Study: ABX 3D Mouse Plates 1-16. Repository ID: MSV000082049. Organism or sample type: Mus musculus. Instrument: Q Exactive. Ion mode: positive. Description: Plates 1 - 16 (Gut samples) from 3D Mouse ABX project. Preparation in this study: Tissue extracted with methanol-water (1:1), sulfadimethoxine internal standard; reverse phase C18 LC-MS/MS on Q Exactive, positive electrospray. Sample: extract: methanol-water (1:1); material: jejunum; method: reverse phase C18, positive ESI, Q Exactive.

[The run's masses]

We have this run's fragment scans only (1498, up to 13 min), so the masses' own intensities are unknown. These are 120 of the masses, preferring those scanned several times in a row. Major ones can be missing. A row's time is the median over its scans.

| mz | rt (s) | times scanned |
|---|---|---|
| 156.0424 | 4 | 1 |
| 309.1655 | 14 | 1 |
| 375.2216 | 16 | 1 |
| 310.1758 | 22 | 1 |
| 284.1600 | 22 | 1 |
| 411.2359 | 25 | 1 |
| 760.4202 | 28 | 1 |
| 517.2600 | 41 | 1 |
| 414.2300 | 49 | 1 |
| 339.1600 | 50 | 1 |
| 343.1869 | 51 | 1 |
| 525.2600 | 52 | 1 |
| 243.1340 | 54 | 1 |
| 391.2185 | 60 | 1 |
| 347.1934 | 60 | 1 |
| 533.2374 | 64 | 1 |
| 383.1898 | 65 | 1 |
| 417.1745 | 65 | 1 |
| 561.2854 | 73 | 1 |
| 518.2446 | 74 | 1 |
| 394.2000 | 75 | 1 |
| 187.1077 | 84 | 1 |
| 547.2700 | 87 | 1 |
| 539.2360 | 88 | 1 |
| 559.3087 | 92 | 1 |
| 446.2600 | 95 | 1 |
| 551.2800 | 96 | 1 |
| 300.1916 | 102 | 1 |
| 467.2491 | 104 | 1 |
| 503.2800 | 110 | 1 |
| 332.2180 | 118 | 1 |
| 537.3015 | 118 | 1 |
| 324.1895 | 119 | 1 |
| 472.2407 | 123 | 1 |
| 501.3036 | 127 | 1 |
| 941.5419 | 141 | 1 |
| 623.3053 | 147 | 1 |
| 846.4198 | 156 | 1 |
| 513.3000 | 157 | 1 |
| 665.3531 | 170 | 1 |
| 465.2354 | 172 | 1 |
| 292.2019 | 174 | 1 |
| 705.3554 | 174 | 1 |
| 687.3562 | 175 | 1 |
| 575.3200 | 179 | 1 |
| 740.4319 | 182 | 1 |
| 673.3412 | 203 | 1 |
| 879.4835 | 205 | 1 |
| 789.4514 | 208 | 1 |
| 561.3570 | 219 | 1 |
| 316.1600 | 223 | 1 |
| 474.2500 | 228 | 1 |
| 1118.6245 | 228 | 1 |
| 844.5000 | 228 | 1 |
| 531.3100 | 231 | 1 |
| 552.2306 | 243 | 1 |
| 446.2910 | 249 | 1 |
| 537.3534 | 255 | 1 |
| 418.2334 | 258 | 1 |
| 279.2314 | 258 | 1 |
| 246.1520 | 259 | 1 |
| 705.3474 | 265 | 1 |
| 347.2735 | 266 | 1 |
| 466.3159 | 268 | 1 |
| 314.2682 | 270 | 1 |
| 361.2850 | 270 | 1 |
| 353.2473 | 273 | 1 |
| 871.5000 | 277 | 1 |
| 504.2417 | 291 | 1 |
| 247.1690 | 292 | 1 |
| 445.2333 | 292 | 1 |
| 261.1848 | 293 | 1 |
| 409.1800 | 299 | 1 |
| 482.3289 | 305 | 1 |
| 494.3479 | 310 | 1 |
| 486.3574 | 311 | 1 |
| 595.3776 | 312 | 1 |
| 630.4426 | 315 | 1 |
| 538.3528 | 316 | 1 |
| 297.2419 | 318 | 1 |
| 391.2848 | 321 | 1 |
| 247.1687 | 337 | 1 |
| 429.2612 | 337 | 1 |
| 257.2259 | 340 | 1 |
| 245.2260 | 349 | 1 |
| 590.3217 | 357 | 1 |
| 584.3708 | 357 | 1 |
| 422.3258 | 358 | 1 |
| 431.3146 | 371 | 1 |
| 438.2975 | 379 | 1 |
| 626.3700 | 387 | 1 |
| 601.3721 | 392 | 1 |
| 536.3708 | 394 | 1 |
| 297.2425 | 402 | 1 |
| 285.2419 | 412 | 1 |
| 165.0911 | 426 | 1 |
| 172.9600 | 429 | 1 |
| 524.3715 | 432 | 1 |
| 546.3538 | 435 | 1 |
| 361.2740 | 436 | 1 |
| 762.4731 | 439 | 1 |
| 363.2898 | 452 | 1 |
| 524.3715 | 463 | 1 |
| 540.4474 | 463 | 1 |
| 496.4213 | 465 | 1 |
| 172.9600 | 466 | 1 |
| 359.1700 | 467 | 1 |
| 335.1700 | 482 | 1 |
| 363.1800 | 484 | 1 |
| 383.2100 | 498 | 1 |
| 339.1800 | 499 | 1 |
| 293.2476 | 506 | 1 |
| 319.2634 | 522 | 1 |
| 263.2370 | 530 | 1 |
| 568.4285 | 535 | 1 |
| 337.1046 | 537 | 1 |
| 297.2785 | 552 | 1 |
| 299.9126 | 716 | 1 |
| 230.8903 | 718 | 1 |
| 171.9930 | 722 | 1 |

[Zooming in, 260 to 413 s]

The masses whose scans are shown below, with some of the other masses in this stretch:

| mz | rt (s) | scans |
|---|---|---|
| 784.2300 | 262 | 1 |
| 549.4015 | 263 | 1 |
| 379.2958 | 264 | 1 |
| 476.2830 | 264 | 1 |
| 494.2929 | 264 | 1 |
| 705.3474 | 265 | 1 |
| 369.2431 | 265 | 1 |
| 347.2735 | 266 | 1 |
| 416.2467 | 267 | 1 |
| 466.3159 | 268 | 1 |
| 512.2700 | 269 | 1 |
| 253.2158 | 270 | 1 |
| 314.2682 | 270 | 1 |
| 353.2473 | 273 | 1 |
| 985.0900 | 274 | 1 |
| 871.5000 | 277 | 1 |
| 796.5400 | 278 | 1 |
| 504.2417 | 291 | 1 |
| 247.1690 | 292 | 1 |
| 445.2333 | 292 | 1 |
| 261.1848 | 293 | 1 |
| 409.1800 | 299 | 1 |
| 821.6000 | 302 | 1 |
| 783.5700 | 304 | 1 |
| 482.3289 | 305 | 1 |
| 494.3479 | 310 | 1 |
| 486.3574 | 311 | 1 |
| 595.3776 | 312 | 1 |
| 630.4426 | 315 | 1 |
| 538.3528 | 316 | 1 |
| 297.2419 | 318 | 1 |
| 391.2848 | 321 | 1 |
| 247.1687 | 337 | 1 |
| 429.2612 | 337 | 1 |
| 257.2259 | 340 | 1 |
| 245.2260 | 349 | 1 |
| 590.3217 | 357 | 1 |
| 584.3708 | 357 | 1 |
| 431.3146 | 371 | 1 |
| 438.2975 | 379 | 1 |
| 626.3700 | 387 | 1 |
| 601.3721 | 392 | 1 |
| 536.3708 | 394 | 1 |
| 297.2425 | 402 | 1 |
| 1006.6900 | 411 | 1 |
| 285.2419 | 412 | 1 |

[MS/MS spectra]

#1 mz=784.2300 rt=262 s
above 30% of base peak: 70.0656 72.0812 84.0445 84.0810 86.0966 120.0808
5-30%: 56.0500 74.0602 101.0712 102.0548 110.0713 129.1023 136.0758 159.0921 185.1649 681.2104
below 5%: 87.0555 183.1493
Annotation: Small ions: 159.0921 C10H11N2+, 136.0758 C8H10NO+, 120.0808 C8H10N+, 110.0713 C5H8N3+, 102.0548 C4H8NO2+, 101.0712 C4H9N2O+, 86.0966 C5H12N+, 84.0810 C5H10N+, 84.0445 C4H6NO+, 74.0602 C3H8NO+, 72.0812 C4H10N+, 70.0656 C4H8N+, 56.0500 C3H6N+. Possible markers: 136.0758 (tyrosine immonium), 120.0808 (phenylalanine immonium), 110.0713 (histidine immonium).

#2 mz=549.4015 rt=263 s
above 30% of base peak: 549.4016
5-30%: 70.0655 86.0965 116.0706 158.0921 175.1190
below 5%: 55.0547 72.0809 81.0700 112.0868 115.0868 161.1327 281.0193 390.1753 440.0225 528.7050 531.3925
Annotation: Likely formula C30H52N4O5 ([M+H]+, ion C30H53N4O5+). Likely class: Steroids and steroid derivatives.
Peaks:
- 55.0547 C4H7+
- 70.0655 C4H8N+
- 72.0809 C4H10N+
- 81.0700 C6H9+
- 86.0965 C5H12N+
- 112.0868 C5H10N3+
- 115.0868 C5H11N2O+
- 116.0706 C5H10NO2+
- 158.0921 C6H12N3O2+
- 161.1327 C12H17+
- 175.1190 C6H15N4O2+
- 531.3925 C30H51N4O4+ (H2O lost)
- 549.4016 precursor

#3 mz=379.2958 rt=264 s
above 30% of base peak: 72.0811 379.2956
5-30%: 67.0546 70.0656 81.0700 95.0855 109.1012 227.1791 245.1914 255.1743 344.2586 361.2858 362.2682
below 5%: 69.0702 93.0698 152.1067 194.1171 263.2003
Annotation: Composition C22H39N2O3+; not identified further.
Peaks:
- 67.0546 C5H7+
- 69.0702 C5H9+
- 70.0656 C4H8N+
- 72.0811 C4H10N+
- 81.0700 C6H9+
- 93.0698 C7H9+
- 95.0855 C7H11+
- 109.1012 C8H13+
- 152.1067 C9H14NO+
- 194.1171 C11H16NO2+
- 263.2003 C17H27O2+
- 344.2586 C22H34NO2+ (H2O + NH3 lost)
- 361.2858 C22H37N2O2+ (H2O lost)
- 362.2682 C22H36NO3+ (NH3 lost)
- 379.2956 precursor

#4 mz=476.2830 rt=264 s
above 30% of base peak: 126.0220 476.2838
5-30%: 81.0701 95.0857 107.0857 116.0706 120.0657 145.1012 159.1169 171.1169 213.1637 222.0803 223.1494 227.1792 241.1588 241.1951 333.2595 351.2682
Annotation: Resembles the [M+H-2H2O]+ spectrum of (((7a,12b)-7,12-dihydroxy-24-oxocholan-24-yl)amino)ethanesulfonic acid (CC(CCC(=O)NCCS(=O)(=O)O)C1CCC2C3C(O)CC4CCCCC4(C)C3CC(O)C12C, m/z 464.2829); the precursor differs by +C. That gives C27H42NO4S+. Treat the relationship as a lead only.
Peaks:
- 81.0701 C6H9+
- 95.0857 C7H11+
- 107.0857 C8H11+
- 126.0220 C2H8NO3S+
- 145.1012 C11H13+
- 159.1169 C12H15+
- 171.1169 C13H15+
- 213.1637 C16H21+
- 227.1792 C17H23+
- 241.1588 C17H21O+
- 241.1951 C18H25+
- 333.2595 C25H33+
- 351.2682 C25H35O+
- 476.2838 precursor

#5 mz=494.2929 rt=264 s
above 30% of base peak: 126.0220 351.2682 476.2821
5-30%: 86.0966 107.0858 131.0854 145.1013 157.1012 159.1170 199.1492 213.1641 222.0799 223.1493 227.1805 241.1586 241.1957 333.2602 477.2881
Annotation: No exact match. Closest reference: Taurocholic acid, CC(CCC(=O)NCCS(=O)(=O)O)C1CCC2C3C(O)CC4CC(O)CCC4(C)C3CC(O)C12C ([M+H-2H2O]+ 480.2778), shifted by +14.0157 (+CH2). That gives C27H44NO5S+. Treat the relationship as a lead only.
Peaks:
- 107.0858 C8H11+
- 126.0220 C2H8NO3S+
- 131.0854 C10H11+
- 145.1013 C11H13+
- 157.1012 C12H13+
- 159.1170 C12H15+
- 199.1492 C15H19+
- 213.1641 C16H21+
- 222.0799 C8H16NO4S+
- 223.1493 C17H19+
- 227.1805 C17H23+
- 241.1586 C17H21O+
- 241.1957 C18H25+
- 333.2602 C22H37S+
- 351.2682 C25H35O+
- 476.2821 C27H42NO4S+ (H2O lost)

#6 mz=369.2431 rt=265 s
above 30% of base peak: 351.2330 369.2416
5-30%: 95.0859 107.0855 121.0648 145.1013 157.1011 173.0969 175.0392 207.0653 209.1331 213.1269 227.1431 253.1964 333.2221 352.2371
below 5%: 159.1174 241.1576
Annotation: Ion formula probably C24H33O3+. Likely class: Steroids and steroid derivatives.
Peaks:
- 95.0859 C7H11+
- 107.0855 C8H11+
- 121.0648 C8H9O+
- 145.1013 C11H13+
- 157.1011 C12H13+
- 159.1174 C12H15+
- 173.0969 C12H13O+
- 175.0392 C10H7O3+
- 209.1331 C16H17+
- 213.1269 C15H17O+
- 227.1431 C16H19O+
- 253.1964 C19H25+
- 333.2221 C24H29O+ (2 H2O lost)
- 351.2330 C24H31O2+ (H2O lost)
- 369.2416 precursor

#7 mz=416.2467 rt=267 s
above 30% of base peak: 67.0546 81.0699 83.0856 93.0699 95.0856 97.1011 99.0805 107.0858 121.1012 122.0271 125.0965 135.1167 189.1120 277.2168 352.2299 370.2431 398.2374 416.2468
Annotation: Ion formula probably C21H38NO5S+.
Ranked candidates for C21H37NO5S [M+H]+:
- CCCCCC=CC(CC(=O)CCCCCCCC(=O)O)SCC(N)C(=O)O (in silico), p=15%
- not listed, p=85%
Peaks:
- 67.0546 C5H7+
- 81.0699 C6H9+
- 83.0856 C6H11+
- 93.0699 C7H9+
- 95.0856 C7H11+
- 97.1011 C7H13+
- 99.0805 C6H11O+
- 107.0858 C8H11+
- 121.1012 C9H13+
- 122.0271 C3H8NO2S+
- 125.0965 C8H13O+
- 135.1167 C10H15+
- 189.1120 C9H17O4+
- 277.2168 C18H29O2+
- 352.2299 C20H34NO2S+ (CH2O2 + H2O lost)
- 398.2374 C21H36NO4S+ (H2O lost)
- 416.2468 precursor

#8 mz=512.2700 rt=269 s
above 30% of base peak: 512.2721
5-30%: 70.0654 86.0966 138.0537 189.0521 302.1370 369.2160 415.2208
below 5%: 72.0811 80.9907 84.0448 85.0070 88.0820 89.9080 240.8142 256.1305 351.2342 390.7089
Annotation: Likely formula C26H39N3O6 ([M+Na]+, ion C26H39N3NaO6+). Likely class: Carboxylic acids and derivatives.
Peaks:
- 70.0654 C4H8N+
- 72.0811 C4H10N+
- 84.0448 C4H6NO+
- 86.0966 C5H12N+
- 189.0521 C9H10NaO3+
- 302.1370 C15H21NNaO4+
- 369.2160 C20H30N2NaO3+
- 415.2208 C21H32N2NaO5+ (C5H7NO lost)
- 512.2721 precursor

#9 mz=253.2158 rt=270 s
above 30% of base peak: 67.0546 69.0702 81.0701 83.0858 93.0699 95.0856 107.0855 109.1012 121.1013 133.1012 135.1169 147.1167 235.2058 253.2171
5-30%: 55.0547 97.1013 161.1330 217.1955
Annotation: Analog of FA 18:2;O; mass difference -44.0262, -C2H4O. Formula C16H28O2, [M+H]+. The scaffold is a hypothesis.
Peaks:
- 55.0547 C4H7+
- 67.0546 C5H7+
- 69.0702 C5H9+
- 81.0701 C6H9+
- 83.0858 C6H11+
- 93.0699 C7H9+
- 95.0856 C7H11+
- 97.1013 C7H13+
- 107.0855 C8H11+
- 109.1012 C8H13+
- 121.1013 C9H13+
- 133.1012 C10H13+
- 135.1169 C10H15+
- 217.1955 C16H25+ (2 H2O lost)
- 235.2058 C16H27O+ (H2O lost)
- 253.2171 precursor

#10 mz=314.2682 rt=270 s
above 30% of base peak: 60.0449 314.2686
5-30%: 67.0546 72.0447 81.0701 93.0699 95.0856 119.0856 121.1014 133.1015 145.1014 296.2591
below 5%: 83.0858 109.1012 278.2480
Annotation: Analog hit: 3-hydroxyhexadecanoyl glycine | CCCCCCCCCCCCCC(O)CC(=O)NCC(=O)O | [M+H]+ | delta -15.9949 | -O. Formula C18H35NO3, [M+H]+. Treat the relationship as a lead only.
Peaks:
- 60.0449 C2H6NO+
- 67.0546 C5H7+
- 81.0701 C6H9+
- 83.0858 C6H11+
- 93.0699 C7H9+
- 95.0856 C7H11+
- 109.1012 C8H13+
- 121.1014 C9H13+
- 296.2591 C18H34NO2+ (H2O lost)
- 314.2686 precursor

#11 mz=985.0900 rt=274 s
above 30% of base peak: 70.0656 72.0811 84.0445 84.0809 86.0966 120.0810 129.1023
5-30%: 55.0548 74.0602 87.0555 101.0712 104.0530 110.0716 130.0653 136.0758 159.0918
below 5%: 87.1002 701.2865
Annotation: Small ions: 159.0918 C10H11N2+, 136.0758 C8H10NO+, 130.0653 C9H8N+, 120.0810 C8H10N+, 110.0716 C5H8N3+, 101.0712 C4H9N2O+, 87.0555 C3H7N2O+, 86.0966 C5H12N+, 84.0809 C5H10N+, 84.0445 C4H6NO+, 74.0602 C3H8NO+, 72.0811 C4H10N+, 70.0656 C4H8N+, 55.0548 C4H7+. Possible markers: 159.0918 (tryptophan immonium), 136.0758 (tyrosine immonium), 120.0810 (phenylalanine immonium).

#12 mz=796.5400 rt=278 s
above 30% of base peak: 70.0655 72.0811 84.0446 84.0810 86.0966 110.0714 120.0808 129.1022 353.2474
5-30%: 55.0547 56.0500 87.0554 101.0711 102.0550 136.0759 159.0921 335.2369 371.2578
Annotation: Small ions: 159.0921 C10H11N2+, 136.0759 C8H10NO+, 120.0808 C8H10N+, 110.0714 C5H8N3+, 102.0550 C4H8NO2+, 101.0711 C4H9N2O+, 87.0554 C3H7N2O+, 86.0966 C5H12N+, 84.0810 C5H10N+, 84.0446 C4H6NO+, 72.0811 C4H10N+, 70.0655 C4H8N+, 56.0500 C3H6N+, 55.0547 C4H7+. Possible markers: 136.0759 (tyrosine immonium), 120.0808 (phenylalanine immonium), 110.0714 (histidine immonium).

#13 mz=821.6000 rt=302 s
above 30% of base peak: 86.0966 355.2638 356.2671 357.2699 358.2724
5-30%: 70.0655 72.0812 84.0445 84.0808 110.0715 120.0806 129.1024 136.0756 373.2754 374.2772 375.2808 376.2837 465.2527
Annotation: Small ions: 136.0756 C8H10NO+, 120.0806 C8H10N+, 110.0715 C5H8N3+, 86.0966 C5H12N+, 84.0808 C5H10N+, 84.0445 C4H6NO+, 72.0812 C4H10N+, 70.0655 C4H8N+. Possible markers: 86.0966 (leucine or isoleucine immonium), 84.0808 (lysine or pipecolate immonium), 70.0655 (proline immonium).

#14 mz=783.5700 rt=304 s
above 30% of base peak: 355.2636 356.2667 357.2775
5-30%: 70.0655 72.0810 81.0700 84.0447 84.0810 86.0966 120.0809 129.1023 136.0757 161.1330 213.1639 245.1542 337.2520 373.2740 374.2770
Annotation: Small ions: 161.1330 C12H17+, 136.0757 C8H10NO+, 120.0809 C8H10N+, 86.0966 C5H12N+, 84.0810 C5H10N+, 84.0447 C4H6NO+, 81.0700 C6H9+, 72.0810 C4H10N+, 70.0655 C4H8N+. Possible markers: 86.0966 (leucine or isoleucine immonium), 70.0655 (proline immonium).

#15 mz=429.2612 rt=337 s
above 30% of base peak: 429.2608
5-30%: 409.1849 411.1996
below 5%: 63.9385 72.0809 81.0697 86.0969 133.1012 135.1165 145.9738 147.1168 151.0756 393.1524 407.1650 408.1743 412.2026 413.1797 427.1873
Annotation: Small ions: 147.1168 C11H15+, 135.1165 C10H15+, 133.1012 C10H13+, 86.0969 C5H12N+, 81.0697 C6H9+, 72.0809 C4H10N+.

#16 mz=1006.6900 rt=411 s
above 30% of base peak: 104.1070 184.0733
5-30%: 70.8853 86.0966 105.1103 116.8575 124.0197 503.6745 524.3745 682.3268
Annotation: Small ions: 104.1070 C5H14NO+, 86.0966 C5H12N+. Possible markers: 104.1070 (choline).

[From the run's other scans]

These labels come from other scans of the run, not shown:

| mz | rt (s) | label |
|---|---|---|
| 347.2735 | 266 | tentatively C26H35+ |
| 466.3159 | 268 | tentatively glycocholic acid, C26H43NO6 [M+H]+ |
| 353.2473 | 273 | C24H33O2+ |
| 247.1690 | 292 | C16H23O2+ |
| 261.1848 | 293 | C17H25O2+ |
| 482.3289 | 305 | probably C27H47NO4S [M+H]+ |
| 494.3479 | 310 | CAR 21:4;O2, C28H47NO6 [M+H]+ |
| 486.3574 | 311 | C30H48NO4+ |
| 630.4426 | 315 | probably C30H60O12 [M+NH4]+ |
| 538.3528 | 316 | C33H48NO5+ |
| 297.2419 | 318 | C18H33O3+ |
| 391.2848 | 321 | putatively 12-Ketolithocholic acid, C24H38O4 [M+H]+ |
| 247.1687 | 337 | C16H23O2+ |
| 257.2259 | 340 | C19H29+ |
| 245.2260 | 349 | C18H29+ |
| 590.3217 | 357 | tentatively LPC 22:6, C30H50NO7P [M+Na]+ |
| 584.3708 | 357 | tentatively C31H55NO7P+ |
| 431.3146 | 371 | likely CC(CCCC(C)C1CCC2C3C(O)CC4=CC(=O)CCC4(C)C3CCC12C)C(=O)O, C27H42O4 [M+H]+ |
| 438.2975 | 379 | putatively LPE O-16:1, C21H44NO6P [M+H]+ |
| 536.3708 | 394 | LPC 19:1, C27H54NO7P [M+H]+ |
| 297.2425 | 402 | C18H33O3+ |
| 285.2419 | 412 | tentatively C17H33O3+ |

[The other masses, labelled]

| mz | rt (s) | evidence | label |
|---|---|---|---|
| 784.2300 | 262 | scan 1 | unknown |
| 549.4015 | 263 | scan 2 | probably C30H52N4O5 [M+H]+ |
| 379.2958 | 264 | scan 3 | C22H39N2O3+ |
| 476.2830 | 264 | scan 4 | C27H42NO4S+ |
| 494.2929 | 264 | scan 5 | C27H44NO5S+ |
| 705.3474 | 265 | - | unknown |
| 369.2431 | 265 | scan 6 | tentatively C24H33O3+ |
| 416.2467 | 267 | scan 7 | tentatively C21H38NO5S+ |
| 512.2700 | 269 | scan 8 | probably C26H39N3O6 [M+Na]+ |
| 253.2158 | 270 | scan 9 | probably C16H28O2 [M+H]+ |
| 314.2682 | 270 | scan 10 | probably C18H35NO3 [M+H]+ |
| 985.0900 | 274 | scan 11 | unknown |
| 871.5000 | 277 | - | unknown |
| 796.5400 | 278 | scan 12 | unknown |
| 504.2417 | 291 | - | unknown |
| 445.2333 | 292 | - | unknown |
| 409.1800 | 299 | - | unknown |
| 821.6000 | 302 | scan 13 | unknown |
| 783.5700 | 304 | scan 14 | unknown |
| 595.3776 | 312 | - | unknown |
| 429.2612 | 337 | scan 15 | unknown |
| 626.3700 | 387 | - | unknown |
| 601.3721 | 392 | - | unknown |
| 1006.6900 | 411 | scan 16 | unknown |